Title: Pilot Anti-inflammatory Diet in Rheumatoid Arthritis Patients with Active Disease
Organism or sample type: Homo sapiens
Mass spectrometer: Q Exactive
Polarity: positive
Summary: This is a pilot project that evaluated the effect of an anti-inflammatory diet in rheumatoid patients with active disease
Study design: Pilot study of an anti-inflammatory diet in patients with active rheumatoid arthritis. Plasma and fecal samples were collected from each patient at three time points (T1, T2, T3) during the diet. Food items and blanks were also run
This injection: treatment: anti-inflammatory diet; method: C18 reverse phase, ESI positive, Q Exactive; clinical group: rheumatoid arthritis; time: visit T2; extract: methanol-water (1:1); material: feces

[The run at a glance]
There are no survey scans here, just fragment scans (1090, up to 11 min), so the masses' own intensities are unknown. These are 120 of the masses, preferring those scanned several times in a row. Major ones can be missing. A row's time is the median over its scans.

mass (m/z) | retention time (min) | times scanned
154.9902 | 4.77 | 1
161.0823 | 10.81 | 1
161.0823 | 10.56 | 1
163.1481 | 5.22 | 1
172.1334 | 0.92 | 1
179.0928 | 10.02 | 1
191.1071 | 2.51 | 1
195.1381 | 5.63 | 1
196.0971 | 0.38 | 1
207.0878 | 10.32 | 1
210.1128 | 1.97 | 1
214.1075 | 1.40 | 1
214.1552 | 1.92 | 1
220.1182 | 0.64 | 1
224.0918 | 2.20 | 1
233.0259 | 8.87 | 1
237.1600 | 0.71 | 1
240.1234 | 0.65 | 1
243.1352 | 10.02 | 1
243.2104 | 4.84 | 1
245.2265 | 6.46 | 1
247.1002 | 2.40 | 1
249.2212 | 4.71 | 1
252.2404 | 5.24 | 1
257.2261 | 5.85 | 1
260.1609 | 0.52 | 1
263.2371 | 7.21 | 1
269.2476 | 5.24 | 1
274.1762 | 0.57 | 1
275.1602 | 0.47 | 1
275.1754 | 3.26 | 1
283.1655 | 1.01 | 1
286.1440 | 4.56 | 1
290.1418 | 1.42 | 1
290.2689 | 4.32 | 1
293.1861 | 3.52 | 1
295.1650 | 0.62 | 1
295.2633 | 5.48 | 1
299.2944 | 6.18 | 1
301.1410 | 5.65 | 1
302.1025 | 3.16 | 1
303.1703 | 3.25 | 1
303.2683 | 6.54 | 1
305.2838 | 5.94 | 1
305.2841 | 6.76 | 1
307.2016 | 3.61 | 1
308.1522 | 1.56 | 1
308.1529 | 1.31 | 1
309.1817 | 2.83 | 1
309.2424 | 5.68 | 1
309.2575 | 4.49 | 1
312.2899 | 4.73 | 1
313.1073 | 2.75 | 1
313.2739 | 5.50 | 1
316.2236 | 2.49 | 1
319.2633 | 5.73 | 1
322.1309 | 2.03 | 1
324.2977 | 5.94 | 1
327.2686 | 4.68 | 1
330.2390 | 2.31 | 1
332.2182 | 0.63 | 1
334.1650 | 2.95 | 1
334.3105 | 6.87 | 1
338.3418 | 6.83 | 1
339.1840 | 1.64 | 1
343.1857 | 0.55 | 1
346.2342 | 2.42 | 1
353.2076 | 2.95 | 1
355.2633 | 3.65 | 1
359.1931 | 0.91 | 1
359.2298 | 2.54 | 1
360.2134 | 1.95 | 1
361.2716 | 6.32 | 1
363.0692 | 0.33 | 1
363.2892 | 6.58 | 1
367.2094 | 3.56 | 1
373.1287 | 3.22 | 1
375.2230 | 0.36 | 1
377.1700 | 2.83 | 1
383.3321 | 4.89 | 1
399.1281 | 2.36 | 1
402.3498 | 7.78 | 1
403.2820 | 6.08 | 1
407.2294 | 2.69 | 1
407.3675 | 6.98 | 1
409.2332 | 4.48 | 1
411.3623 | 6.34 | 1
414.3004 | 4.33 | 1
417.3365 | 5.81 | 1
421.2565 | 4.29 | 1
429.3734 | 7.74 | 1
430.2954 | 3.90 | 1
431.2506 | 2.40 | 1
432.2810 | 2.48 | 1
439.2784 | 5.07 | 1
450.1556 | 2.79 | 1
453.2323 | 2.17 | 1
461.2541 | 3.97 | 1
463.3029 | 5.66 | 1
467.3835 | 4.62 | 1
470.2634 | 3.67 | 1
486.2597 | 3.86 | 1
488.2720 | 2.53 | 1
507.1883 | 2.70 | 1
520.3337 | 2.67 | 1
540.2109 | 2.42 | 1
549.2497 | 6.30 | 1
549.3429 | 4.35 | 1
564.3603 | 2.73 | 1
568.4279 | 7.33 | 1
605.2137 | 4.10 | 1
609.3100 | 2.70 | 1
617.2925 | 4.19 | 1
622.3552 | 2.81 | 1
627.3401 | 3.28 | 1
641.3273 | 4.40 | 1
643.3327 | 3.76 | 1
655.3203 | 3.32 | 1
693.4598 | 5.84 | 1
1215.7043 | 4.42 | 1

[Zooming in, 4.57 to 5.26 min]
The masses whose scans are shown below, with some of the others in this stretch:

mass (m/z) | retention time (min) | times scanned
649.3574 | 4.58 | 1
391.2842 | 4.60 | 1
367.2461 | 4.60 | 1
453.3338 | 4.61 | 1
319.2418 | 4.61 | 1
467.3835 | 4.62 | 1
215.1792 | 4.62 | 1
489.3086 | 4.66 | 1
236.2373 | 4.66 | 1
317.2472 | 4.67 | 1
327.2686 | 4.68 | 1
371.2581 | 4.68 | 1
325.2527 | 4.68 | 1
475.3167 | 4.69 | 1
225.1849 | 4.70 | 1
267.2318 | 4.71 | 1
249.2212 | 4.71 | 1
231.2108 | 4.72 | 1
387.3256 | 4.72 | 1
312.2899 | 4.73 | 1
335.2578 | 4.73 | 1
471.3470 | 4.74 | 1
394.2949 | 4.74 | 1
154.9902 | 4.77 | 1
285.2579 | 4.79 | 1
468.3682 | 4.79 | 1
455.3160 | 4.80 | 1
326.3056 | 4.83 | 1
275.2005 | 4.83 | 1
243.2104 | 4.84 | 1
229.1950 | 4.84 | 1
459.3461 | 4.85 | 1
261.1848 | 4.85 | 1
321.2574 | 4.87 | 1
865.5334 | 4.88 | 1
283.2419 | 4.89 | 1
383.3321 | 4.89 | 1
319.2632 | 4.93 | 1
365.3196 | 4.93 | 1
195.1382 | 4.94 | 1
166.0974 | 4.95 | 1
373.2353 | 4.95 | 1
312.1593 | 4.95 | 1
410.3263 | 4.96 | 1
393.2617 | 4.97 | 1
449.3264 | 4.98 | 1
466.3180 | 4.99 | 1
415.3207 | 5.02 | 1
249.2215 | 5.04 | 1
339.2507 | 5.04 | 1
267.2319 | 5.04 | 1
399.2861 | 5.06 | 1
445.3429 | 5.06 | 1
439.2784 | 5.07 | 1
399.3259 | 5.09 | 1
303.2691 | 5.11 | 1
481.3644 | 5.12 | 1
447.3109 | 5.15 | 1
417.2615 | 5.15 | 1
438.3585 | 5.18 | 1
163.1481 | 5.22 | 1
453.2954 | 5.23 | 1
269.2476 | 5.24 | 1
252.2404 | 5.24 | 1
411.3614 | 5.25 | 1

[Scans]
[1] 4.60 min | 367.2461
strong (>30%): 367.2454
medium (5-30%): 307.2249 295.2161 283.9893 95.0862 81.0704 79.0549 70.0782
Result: C19H36NaO5+; most likely C19H36O5 as [M+Na]+. No structure assigned. Confidence 0.70.
Peak assignments: m/z 79.0549 C6H7+ | m/z 81.0704 C6H9+ | m/z 95.0862 C7H11+ | m/z 307.2249 C17H32NaO3+ (C2H4O2 lost) | m/z 367.2454 C19H36NaO5+ precursor
Ranked candidates for C19H36O5 [M+Na]+: bempedoic acid, CC(C)(CCCCCC(O)CCCCCC(C)(C)C(=O)O)C(=O)O, p=15% | none of these, p=85%

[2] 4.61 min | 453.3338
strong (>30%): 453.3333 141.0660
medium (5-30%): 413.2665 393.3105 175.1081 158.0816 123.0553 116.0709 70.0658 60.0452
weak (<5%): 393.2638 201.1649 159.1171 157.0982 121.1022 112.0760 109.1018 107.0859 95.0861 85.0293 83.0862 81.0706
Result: Small ions: 158.0816 C7H12NO3+, 141.0660 C6H9N2O2+, 123.0553 C6H7N2O+, 116.0709 C5H10NO2+, 70.0658 C4H8N+. Candidate ion formulas, none certain: C25H45N2O5+ 0.11.

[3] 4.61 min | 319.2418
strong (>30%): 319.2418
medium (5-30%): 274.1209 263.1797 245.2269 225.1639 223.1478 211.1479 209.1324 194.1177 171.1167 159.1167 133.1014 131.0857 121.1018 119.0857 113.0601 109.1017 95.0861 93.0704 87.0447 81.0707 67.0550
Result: Tentative composition C24H31+. This ion alone may not settle the call. Confidence 0.82.
Peak assignments: m/z 67.0550 C5H7+ | m/z 81.0707 C6H9+ | m/z 93.0704 C7H9+ | m/z 95.0861 C7H11+ | m/z 109.1017 C8H13+ | m/z 119.0857 C9H11+ | m/z 121.1018 C9H13+ | m/z 131.0857 C10H11+ | m/z 133.1014 C10H13+ | m/z 159.1167 C12H15+ | m/z 171.1167 C13H15+ | m/z 209.1324 C16H17+ | m/z 211.1479 C16H19+ | m/z 223.1478 C17H19+ (C7H12 lost) | m/z 225.1639 C17H21+ (C7H10 lost) | m/z 263.1797 C20H23+ (C4H8 lost) | m/z 319.2418 C24H31+ precursor

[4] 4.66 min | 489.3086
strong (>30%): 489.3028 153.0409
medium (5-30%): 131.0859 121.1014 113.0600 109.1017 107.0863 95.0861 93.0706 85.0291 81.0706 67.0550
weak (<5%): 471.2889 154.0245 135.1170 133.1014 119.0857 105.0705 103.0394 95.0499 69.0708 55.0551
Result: Tentative composition C26H41N4O5+. Confidence 0.53.
Peak assignments: m/z 55.0551 C4H7+ | m/z 67.0550 C5H7+ | m/z 81.0706 C6H9+ | m/z 85.0291 C4H5O2+ | m/z 93.0706 C7H9+ | m/z 95.0499 C6H7O+ | m/z 95.0861 C7H11+ | m/z 107.0863 C8H11+ | m/z 109.1017 C8H13+ | m/z 113.0600 C6H9O2+ | m/z 121.1014 C9H13+ | m/z 131.0859 C10H11+ | m/z 133.1014 C10H13+ | m/z 135.1170 C10H15+ | m/z 153.0409 C5H5N4O2+ | m/z 154.0245 C5H4N3O3+ | m/z 489.3028 C26H41N4O5+ precursor

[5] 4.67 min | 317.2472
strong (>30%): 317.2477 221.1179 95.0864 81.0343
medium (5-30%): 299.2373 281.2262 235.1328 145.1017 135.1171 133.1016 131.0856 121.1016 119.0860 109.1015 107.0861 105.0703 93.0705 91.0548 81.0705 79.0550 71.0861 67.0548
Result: Composition C21H33O2+; not identified further. Confidence 1.00.
Peak assignments: m/z 67.0548 C5H7+ | m/z 71.0861 C5H11+ | m/z 79.0550 C6H7+ | m/z 81.0343 C5H5O+ | m/z 81.0705 C6H9+ | m/z 91.0548 C7H7+ | m/z 93.0705 C7H9+ | m/z 95.0864 C7H11+ | m/z 105.0703 C8H9+ | m/z 107.0861 C8H11+ | m/z 109.1015 C8H13+ | m/z 119.0860 C9H11+ | m/z 121.1016 C9H13+ | m/z 131.0856 C10H11+ | m/z 133.1016 C10H13+ | m/z 135.1171 C10H15+ | m/z 145.1017 C11H13+ | m/z 281.2262 C21H29+ (2 H2O lost) | m/z 299.2373 C21H31O+ (H2O lost) | m/z 317.2477 C21H33O2+ precursor
Ranked candidates for C21H32O2 [M+H]+: 5beta-pregnan-3,20-dione, CC(=O)C1CCC2C3CCC4CC(=O)CCC4(C)C3CCC12C, p=6% | pregn-20-yne-3,17-diol, (3alpha,5beta,17alpha)-, C#CC1(O)CCC2C3CCC4CC(O)CCC4(C)C3CCC21C, p=5% | none of these, p=89%

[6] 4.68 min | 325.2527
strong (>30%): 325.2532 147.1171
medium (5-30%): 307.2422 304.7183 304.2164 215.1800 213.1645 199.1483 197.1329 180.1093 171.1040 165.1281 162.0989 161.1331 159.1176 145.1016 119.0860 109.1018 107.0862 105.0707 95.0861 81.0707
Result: Composition C23H33O+; not identified further. A better scan would help confirm this. Confidence 0.94.
Peak assignments: m/z 81.0707 C6H9+ | m/z 95.0861 C7H11+ | m/z 105.0707 C8H9+ | m/z 107.0862 C8H11+ | m/z 109.1018 C8H13+ | m/z 119.0860 C9H11+ | m/z 145.1016 C11H13+ | m/z 147.1171 C11H15+ | m/z 159.1176 C12H15+ | m/z 161.1331 C12H17+ | m/z 165.1281 C11H17O+ | m/z 197.1329 C15H17+ | m/z 199.1483 C15H19+ | m/z 213.1645 C16H21+ | m/z 215.1800 C16H23+ | m/z 307.2422 C23H31+ (H2O lost) | m/z 325.2532 C23H33O+ precursor

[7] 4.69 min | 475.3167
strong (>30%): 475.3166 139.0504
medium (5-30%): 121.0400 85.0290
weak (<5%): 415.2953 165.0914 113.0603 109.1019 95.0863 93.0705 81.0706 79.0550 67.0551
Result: Candidate ion formulas, none certain: C27H43N2O5+ 0.70. If C27H43N2O5+: fragments: 415.2953 C25H39N2O3+, 139.0504 C6H7N2O2+, 121.0400 C6H5N2O+, 95.0863 C7H11+, 85.0290 C4H5O2+, 81.0706 C6H9+, 67.0551 C5H7+.

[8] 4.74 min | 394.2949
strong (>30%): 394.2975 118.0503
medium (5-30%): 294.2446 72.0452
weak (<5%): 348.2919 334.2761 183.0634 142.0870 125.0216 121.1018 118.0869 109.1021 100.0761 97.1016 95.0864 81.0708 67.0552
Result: Tentative composition C23H40NO4+. A better scan would help confirm this. Confidence 0.76.
Peak assignments: m/z 72.0452 C3H6NO+ | m/z 81.0708 C6H9+ | m/z 95.0864 C7H11+ | m/z 118.0503 C4H8NO3+ | m/z 142.0870 C7H12NO2+ | m/z 294.2446 C18H32NO2+ | m/z 394.2975 C23H40NO4+ precursor

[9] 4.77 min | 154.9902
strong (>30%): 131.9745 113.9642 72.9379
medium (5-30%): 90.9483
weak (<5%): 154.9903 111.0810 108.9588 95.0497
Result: Reads as inorganic or metal-containing ion. Confidence 0.80.

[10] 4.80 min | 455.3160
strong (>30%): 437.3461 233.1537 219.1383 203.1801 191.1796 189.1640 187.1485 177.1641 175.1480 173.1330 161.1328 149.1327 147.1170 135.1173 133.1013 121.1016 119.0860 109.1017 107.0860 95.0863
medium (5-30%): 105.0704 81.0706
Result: Level 3: related to the [M+H-H2O]+ ion of 3-O-acetyl-11-hydroxy-beta-boswellic acid, CC(=O)OC1CCC2(C)C(CCC3(C)C2C(O)C=C2C4C(C)C(C)CCC4(C)CCC23C)C1(C)C(=O)O, with -C3H6 (-42.0470 Da). 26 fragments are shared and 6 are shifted. That gives C29H43O4+. The formula is firmer than the structure.
Peak assignments: m/z 81.0706 C6H9+ | m/z 95.0863 C7H11+ | m/z 105.0704 C8H9+ | m/z 107.0860 C8H11+ | m/z 109.1017 C8H13+ | m/z 119.0860 C9H11+ | m/z 121.1016 C9H13+ | m/z 133.1013 C10H13+ | m/z 135.1173 C10H15+ | m/z 147.1170 C11H15+ | m/z 149.1327 C11H17+ | m/z 161.1328 C12H17+ | m/z 173.1330 C13H17+ | m/z 175.1480 C13H19+ | m/z 177.1641 C13H21+ | m/z 187.1485 C14H19+ | m/z 189.1640 C14H21+ | m/z 191.1796 C14H23+ | m/z 203.1801 C15H23+ | m/z 219.1383 C14H19O2+ | m/z 233.1537 C15H21O2+

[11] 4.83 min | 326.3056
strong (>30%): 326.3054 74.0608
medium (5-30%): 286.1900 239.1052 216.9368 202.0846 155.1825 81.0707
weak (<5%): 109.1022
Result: Composition C20H40NO2+; not identified further. Confidence 1.00.
Peak assignments: m/z 74.0608 C3H8NO+ | m/z 81.0707 C6H9+ | m/z 109.1022 C8H13+ | m/z 326.3054 C20H40NO2+ precursor
Ranked candidates for C20H39NO2 [M+H]+: N-(2-oxopropyl)heptadecanamide, CCCCCCCCCCCCCCCCC(=O)NCC(C)=O, p=12% | none of these, p=88%

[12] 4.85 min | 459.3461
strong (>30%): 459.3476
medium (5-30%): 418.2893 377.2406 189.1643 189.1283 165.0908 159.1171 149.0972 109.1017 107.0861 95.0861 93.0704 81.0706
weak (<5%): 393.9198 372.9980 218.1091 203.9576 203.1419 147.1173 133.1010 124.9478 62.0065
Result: Tentative composition C29H47O4+. The call may need more than this one scan. Confidence 0.57.
Peak assignments: m/z 81.0706 C6H9+ | m/z 93.0704 C7H9+ | m/z 95.0861 C7H11+ | m/z 107.0861 C8H11+ | m/z 109.1017 C8H13+ | m/z 133.1010 C10H13+ | m/z 147.1173 C11H15+ | m/z 149.0972 C10H13O+ | m/z 159.1171 C12H15+ | m/z 165.0908 C10H13O2+ | m/z 189.1283 C13H17O+ | m/z 189.1643 C14H21+ | m/z 218.1091 C17H14+• | m/z 459.3476 C29H47O4+ precursor

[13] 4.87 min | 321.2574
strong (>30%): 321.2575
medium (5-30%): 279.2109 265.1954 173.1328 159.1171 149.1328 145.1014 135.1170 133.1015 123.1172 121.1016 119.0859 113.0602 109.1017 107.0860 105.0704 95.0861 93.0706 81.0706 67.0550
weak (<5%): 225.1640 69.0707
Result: Tentative composition C24H33+. Confidence 0.56.
Peak assignments: m/z 67.0550 C5H7+ | m/z 69.0707 C5H9+ | m/z 81.0706 C6H9+ | m/z 93.0706 C7H9+ | m/z 95.0861 C7H11+ | m/z 105.0704 C8H9+ | m/z 107.0860 C8H11+ | m/z 109.1017 C8H13+ | m/z 119.0859 C9H11+ | m/z 121.1016 C9H13+ | m/z 123.1172 C9H15+ | m/z 133.1015 C10H13+ | m/z 135.1170 C10H15+ | m/z 145.1014 C11H13+ | m/z 149.1328 C11H17+ | m/z 159.1171 C12H15+ | m/z 173.1328 C13H17+ | m/z 225.1640 C17H21+ (C7H12 lost) | m/z 265.1954 C20H25+ (C4H8 lost) | m/z 279.2109 C21H27+ (C3H6 lost) | m/z 321.2575 C24H33+ precursor

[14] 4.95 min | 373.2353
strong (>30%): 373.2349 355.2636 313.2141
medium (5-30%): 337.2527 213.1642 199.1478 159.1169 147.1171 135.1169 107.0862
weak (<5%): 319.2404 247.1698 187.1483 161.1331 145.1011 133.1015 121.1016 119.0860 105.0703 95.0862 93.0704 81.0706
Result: Composition C21H34NaO4+; not identified further. This ion alone may not settle the call. Confidence 0.93.
Peak assignments: m/z 81.0706 C6H9+ | m/z 93.0704 C7H9+ | m/z 95.0862 C7H11+ | m/z 105.0703 C8H9+ | m/z 107.0862 C8H11+ | m/z 119.0860 C9H11+ | m/z 121.1016 C9H13+ | m/z 133.1015 C10H13+ | m/z 135.1169 C10H15+ | m/z 145.1011 C11H13+ | m/z 147.1171 C11H15+ | m/z 159.1169 C12H15+ | m/z 161.1331 C12H17+ | m/z 187.1483 C14H19+ | m/z 199.1478 C15H19+ | m/z 213.1642 C16H21+ | m/z 247.1698 C16H23O2+ | m/z 313.2141 C19H30NaO2+ (C2H4O2 lost) | m/z 373.2349 C21H34NaO4+ precursor

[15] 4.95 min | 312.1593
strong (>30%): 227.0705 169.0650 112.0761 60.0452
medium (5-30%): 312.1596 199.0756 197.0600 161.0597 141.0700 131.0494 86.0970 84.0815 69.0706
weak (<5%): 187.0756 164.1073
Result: [M+H]+ of C19H21NO3; best candidate, uncertain: Piperettine, O=C(C=CC=CC=Cc1ccc2c(c1)OCO2)N1CCCCC1. Confidence 0.54. Class: Benzodioxoles.
Peak assignments: m/z 60.0452 C2H6NO+ | m/z 69.0706 C5H9+ | m/z 84.0815 C5H10N+ | m/z 86.0970 C5H12N+ | m/z 112.0761 C6H10NO+ | m/z 131.0494 C9H7O+ | m/z 141.0700 C11H9+ | m/z 161.0597 C10H9O2+ | m/z 164.1073 C10H14NO+ | m/z 169.0650 C12H9O+ | m/z 197.0600 C13H9O2+ | m/z 199.0756 C13H11O2+ | m/z 227.0705 C14H11O3+ (C5H11N lost) | m/z 312.1596 C19H22NO3+ precursor
Ranked candidates for C19H21NO3 [M+H]+: Piperettine, O=C(C=CC=CC=Cc1ccc2c(c1)OCO2)N1CCCCC1, p=54% | none of these, p=46%

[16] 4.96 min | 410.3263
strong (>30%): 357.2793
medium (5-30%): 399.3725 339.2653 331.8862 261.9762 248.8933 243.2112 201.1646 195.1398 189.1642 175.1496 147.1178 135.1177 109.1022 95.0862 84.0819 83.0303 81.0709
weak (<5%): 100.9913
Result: Tentatively ChenoDeoxyCholic acid, CC(CCC(=O)O)C1CCC2C3C(O)CC4CC(O)CCC4(C)C3CCC12C or a related isomer (C24H40O4, [M+NH4]+). Confidence 0.55. Class: Steroids and steroid derivatives.
Peak assignments: m/z 81.0709 C6H9+ | m/z 95.0862 C7H11+ | m/z 109.1022 C8H13+ | m/z 135.1177 C10H15+ | m/z 147.1178 C11H15+ | m/z 189.1642 C14H21+ | m/z 201.1646 C15H21+ | m/z 357.2793 C24H37O2+ (2 H2O + NH3 lost)

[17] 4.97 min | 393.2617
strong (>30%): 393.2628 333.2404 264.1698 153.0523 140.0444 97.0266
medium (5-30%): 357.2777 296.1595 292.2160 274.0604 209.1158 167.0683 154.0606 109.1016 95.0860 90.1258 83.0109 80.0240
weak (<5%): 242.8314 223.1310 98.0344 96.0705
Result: Tentative composition C21H38NaO5+. A better scan would help confirm this. Confidence 0.72.
Peak assignments: m/z 83.0109 C2H4NaO2+ | m/z 95.0860 C7H11+ | m/z 97.0266 C3H6NaO2+ | m/z 109.1016 C8H13+ | m/z 153.0523 C6H10NaO3+ | m/z 167.0683 C7H12NaO3+ | m/z 209.1158 C10H18NaO3+ | m/z 223.1310 C11H20NaO3+ | m/z 333.2404 C19H34NaO3+ (C2H4O2 lost) | m/z 393.2628 C21H38NaO5+ precursor
Ranked candidates for C21H38O5 [M+Na]+: 1,4r-diacetoxy-2r-hydroxy-n-heptadeca-16-ene, C=CCCCCCCCCCCCC(CC(O)COC(C)=O)OC(C)=O, p=5% | 1,2r-diacetoxy-4r-hydroxy-n-heptadeca-16-ene, C=CCCCCCCCCCCCC(O)CC(COC(C)=O)OC(C)=O, p=3% | none of these, p=92%

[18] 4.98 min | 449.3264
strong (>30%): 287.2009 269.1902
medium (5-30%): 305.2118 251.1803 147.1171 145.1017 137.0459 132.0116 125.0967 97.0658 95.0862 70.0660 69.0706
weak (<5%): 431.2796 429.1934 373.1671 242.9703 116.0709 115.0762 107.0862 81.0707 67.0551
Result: C27H45O5+; most likely C27H44O5 as [M+H]+. No structure assigned. Confidence 0.95.
Peak assignments: m/z 69.0706 C5H9+ | m/z 95.0862 C7H11+ | m/z 97.0658 C6H9O+ | m/z 107.0862 C8H11+ | m/z 115.0762 C6H11O2+ | m/z 125.0967 C8H13O+ | m/z 145.1017 C11H13+ | m/z 147.1171 C11H15+ | m/z 287.2009 C19H27O2+ | m/z 305.2118 C19H29O3+
Ranked candidates for C27H44O5 [M+H]+: Agigenin, CC1CCC2(OC1)OC1CC3C4CC(O)C5CC(O)C(O)CC5(C)C4CCC3(C)C1C2C, p=19% | CC1CCC2(OC1)OC1CC3C4CC(O)C5CC(O)CC(O)C5(C)C4CCC3(C)C1C2C, p=7% | Digitogenin, CC1CCC2(OC1)OC1C(O)C3C4CCC5CC(O)C(O)CC5(C)C4CCC3(C)C1C2C, p=6% | CC1CCC2(OC1)OC1CC3C4CCC5CC(O)CCC5(C)C4C(O)C(O)C3(C)C1C2C, p=6% | Tokorogenin, CC1CCC2(OC1)OC1CC3C4CCC5CC(O)C(O)C(O)C5(C)C4CCC3(C)C1C2C, p=4% | none of these, p=58%

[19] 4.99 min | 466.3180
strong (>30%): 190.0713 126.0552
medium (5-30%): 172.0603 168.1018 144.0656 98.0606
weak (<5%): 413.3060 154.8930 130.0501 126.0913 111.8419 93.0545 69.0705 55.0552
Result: Small ions: 144.0656 C6H10NO3+, 126.0552 C6H8NO2+, 98.0606 C5H8NO+. Candidate ion formulas, none certain: C26H44NO6+ 0.36. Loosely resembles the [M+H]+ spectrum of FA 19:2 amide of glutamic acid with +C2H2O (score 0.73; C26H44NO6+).

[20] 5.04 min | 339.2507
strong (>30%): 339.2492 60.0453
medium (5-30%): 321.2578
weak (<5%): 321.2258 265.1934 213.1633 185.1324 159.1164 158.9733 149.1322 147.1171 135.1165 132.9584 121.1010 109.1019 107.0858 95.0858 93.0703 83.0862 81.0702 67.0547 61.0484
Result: Small ions: 109.1019 C8H13+, 95.0858 C7H11+, 83.0862 C6H11+, 81.0702 C6H9+.

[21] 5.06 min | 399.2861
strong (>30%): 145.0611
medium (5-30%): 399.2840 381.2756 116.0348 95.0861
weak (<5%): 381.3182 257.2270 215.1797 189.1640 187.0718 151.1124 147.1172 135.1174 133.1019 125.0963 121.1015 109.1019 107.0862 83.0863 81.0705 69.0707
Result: Composition C21H39N2O5+; not identified further. Confidence 0.92. Class: Carboxylic acids and derivatives.
Peak assignments: m/z 95.0861 C7H11+ | m/z 116.0348 C4H6NO3+ | m/z 121.1015 C9H13+ | m/z 145.0611 C5H9N2O3+ | m/z 381.2756 C21H37N2O4+ (H2O lost) | m/z 399.2840 C21H39N2O5+ precursor

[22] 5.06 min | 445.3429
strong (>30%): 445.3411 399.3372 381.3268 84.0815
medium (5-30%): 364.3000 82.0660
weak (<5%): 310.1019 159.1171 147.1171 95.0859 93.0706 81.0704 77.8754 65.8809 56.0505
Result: Composition C27H45N2O3+; not identified further. Confidence 0.99.
Peak assignments: m/z 82.0660 C5H8N+ | m/z 84.0815 C5H10N+ | m/z 93.0706 C7H9+ | m/z 95.0859 C7H11+ | m/z 364.3000 C26H38N+ | m/z 381.3268 C26H41N2+ (CH2O2 + H2O lost) | m/z 399.3372 C26H43N2O+ (CH2O2 lost) | m/z 445.3411 C27H45N2O3+ precursor

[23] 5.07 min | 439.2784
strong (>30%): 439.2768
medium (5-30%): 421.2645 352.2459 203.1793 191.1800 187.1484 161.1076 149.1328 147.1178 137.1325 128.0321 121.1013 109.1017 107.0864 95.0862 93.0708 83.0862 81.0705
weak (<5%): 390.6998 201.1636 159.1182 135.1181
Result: C21H40N2NaO6+; most likely C21H40N2O6 as [M+Na]+. No structure assigned. Confidence 0.90. Class: Carboxylic acids and derivatives. This ion alone may not settle the call.
Peak assignments: m/z 81.0705 C6H9+ | m/z 83.0862 C6H11+ | m/z 93.0708 C7H9+ | m/z 95.0862 C7H11+ | m/z 107.0864 C8H11+ | m/z 109.1017 C8H13+ | m/z 121.1013 C9H13+ | m/z 128.0321 C3H7NNaO3+ | m/z 135.1181 C10H15+ | m/z 137.1325 C10H17+ | m/z 147.1178 C11H15+ | m/z 149.1328 C11H17+ | m/z 159.1182 C12H15+ | m/z 161.1076 C10H13N2+ | m/z 187.1484 C14H19+ | m/z 191.1800 C14H23+ | m/z 201.1636 C15H21+ | m/z 203.1793 C15H23+ | m/z 352.2459 C18H35NNaO4+ (C3H5NO2 lost) | m/z 439.2768 C21H40N2NaO6+ precursor

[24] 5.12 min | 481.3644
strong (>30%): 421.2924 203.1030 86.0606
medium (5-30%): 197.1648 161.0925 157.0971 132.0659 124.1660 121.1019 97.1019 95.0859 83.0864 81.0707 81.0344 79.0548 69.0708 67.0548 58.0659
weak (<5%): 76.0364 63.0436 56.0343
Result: Tentative composition C27H49N2O5+. This ion alone may not settle the call. Confidence 0.55.
Peak assignments: m/z 58.0659 C3H8N+ | m/z 63.0436 C2H7O2+ | m/z 67.0548 C5H7+ | m/z 69.0708 C5H9+ | m/z 79.0548 C6H7+ | m/z 81.0344 C5H5O+ | m/z 81.0707 C6H9+ | m/z 83.0864 C6H11+ | m/z 86.0606 C4H8NO+ | m/z 95.0859 C7H11+ | m/z 97.1019 C7H13+ | m/z 121.1019 C9H13+ | m/z 132.0659 C5H10NO3+ | m/z 157.0971 C7H13N2O2+ | m/z 161.0925 C6H13N2O3+ | m/z 197.1648 C11H21N2O+ | m/z 203.1030 C8H15N2O4+

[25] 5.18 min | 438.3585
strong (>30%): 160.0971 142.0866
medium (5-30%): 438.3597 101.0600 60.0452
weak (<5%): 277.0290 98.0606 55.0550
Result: C26H48NO4+; most likely C26H47NO4 as [M+H]+. No structure assigned. Confidence 0.73.
Peak assignments: m/z 60.0452 C2H6NO+ | m/z 101.0600 C5H9O2+ | m/z 142.0866 C7H12NO2+ | m/z 160.0971 C7H14NO3+ | m/z 438.3597 C26H48NO4+ precursor

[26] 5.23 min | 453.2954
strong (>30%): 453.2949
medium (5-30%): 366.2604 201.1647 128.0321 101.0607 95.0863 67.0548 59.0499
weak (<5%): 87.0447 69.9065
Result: C22H42N2NaO6+; most likely C22H42N2O6 as [M+Na]+. No structure assigned. A better scan would help confirm this. Confidence 0.71.
Peak assignments: m/z 59.0499 C3H7O+ | m/z 67.0548 C5H7+ | m/z 87.0447 C4H7O2+ | m/z 95.0863 C7H11+ | m/z 101.0607 C5H9O2+ | m/z 128.0321 C3H7NNaO3+ | m/z 201.1647 C15H21+ | m/z 453.2949 C22H42N2NaO6+ precursor
Ranked candidates for C22H42N2O6 [M+Na]+: N-3-hydroxy-13-methyl-hexadecanoyl glycyl-serine, CC(C)CCCCCCCCCCCC(O)CC(=O)NCC(=O)NC(CO)C(=O)O, p=28% | CCCCCCCCCCCCCCC(O)CC(=O)NCC(=O)NC(CO)C(=O)O (in silico), p=3% | none of these, p=69%

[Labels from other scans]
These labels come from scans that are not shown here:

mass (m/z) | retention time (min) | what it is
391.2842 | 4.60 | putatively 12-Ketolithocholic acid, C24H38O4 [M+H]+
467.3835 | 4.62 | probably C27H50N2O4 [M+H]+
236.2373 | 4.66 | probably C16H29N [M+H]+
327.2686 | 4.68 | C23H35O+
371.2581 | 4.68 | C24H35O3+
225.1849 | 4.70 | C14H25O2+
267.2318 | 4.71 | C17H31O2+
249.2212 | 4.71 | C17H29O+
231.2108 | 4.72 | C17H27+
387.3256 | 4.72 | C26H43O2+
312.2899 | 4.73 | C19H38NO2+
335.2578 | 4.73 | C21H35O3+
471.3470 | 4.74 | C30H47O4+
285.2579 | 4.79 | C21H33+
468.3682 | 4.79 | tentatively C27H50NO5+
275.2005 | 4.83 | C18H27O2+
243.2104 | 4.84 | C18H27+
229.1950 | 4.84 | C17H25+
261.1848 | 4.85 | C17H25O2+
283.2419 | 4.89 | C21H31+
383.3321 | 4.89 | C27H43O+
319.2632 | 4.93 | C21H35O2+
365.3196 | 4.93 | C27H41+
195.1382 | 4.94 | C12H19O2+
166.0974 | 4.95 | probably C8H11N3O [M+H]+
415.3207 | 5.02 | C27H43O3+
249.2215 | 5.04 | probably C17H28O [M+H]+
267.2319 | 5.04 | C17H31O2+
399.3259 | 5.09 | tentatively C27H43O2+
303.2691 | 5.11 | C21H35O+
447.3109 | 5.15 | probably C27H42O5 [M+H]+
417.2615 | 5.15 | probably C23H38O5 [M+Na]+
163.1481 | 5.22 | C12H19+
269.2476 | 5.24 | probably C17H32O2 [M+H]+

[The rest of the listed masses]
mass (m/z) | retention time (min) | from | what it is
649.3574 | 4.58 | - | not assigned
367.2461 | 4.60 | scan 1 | probably C19H36O5 [M+Na]+
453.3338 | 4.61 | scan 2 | not assigned
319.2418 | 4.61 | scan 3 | tentatively C24H31+
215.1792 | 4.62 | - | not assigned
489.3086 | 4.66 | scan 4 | tentatively C26H41N4O5+
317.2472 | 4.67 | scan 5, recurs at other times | C21H33O2+ (perhaps background, or a peak's tail)
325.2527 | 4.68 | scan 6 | probably C23H33O+
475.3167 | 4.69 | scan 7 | not assigned
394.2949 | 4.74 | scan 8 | tentatively C23H40NO4+
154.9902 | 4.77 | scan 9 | probably an inorganic or metal-containing ion
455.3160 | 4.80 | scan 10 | C29H43O4+
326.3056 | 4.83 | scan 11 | C20H40NO2+
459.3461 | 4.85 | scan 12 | tentatively C29H47O4+
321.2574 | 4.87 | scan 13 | tentatively C24H33+
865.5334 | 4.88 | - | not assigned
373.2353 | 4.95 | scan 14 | probably C21H34NaO4+
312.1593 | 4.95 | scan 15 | tentatively Piperettine, C19H21NO3 [M+H]+
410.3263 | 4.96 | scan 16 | tentatively ChenoDeoxyCholic acid or an isomer, C24H40O4 [M+NH4]+
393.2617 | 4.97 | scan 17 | tentatively C21H38NaO5+
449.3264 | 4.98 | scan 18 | probably C27H44O5 [M+H]+
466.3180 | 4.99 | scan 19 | not assigned
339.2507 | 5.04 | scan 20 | not assigned
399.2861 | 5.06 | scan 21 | C21H39N2O5+
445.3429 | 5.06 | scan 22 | C27H45N2O3+
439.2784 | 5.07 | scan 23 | probably C21H40N2O6 [M+Na]+
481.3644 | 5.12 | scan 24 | tentatively C27H49N2O5+
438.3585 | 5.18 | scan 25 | probably C26H47NO4 [M+H]+
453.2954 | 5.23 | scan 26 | probably C22H42N2O6 [M+Na]+
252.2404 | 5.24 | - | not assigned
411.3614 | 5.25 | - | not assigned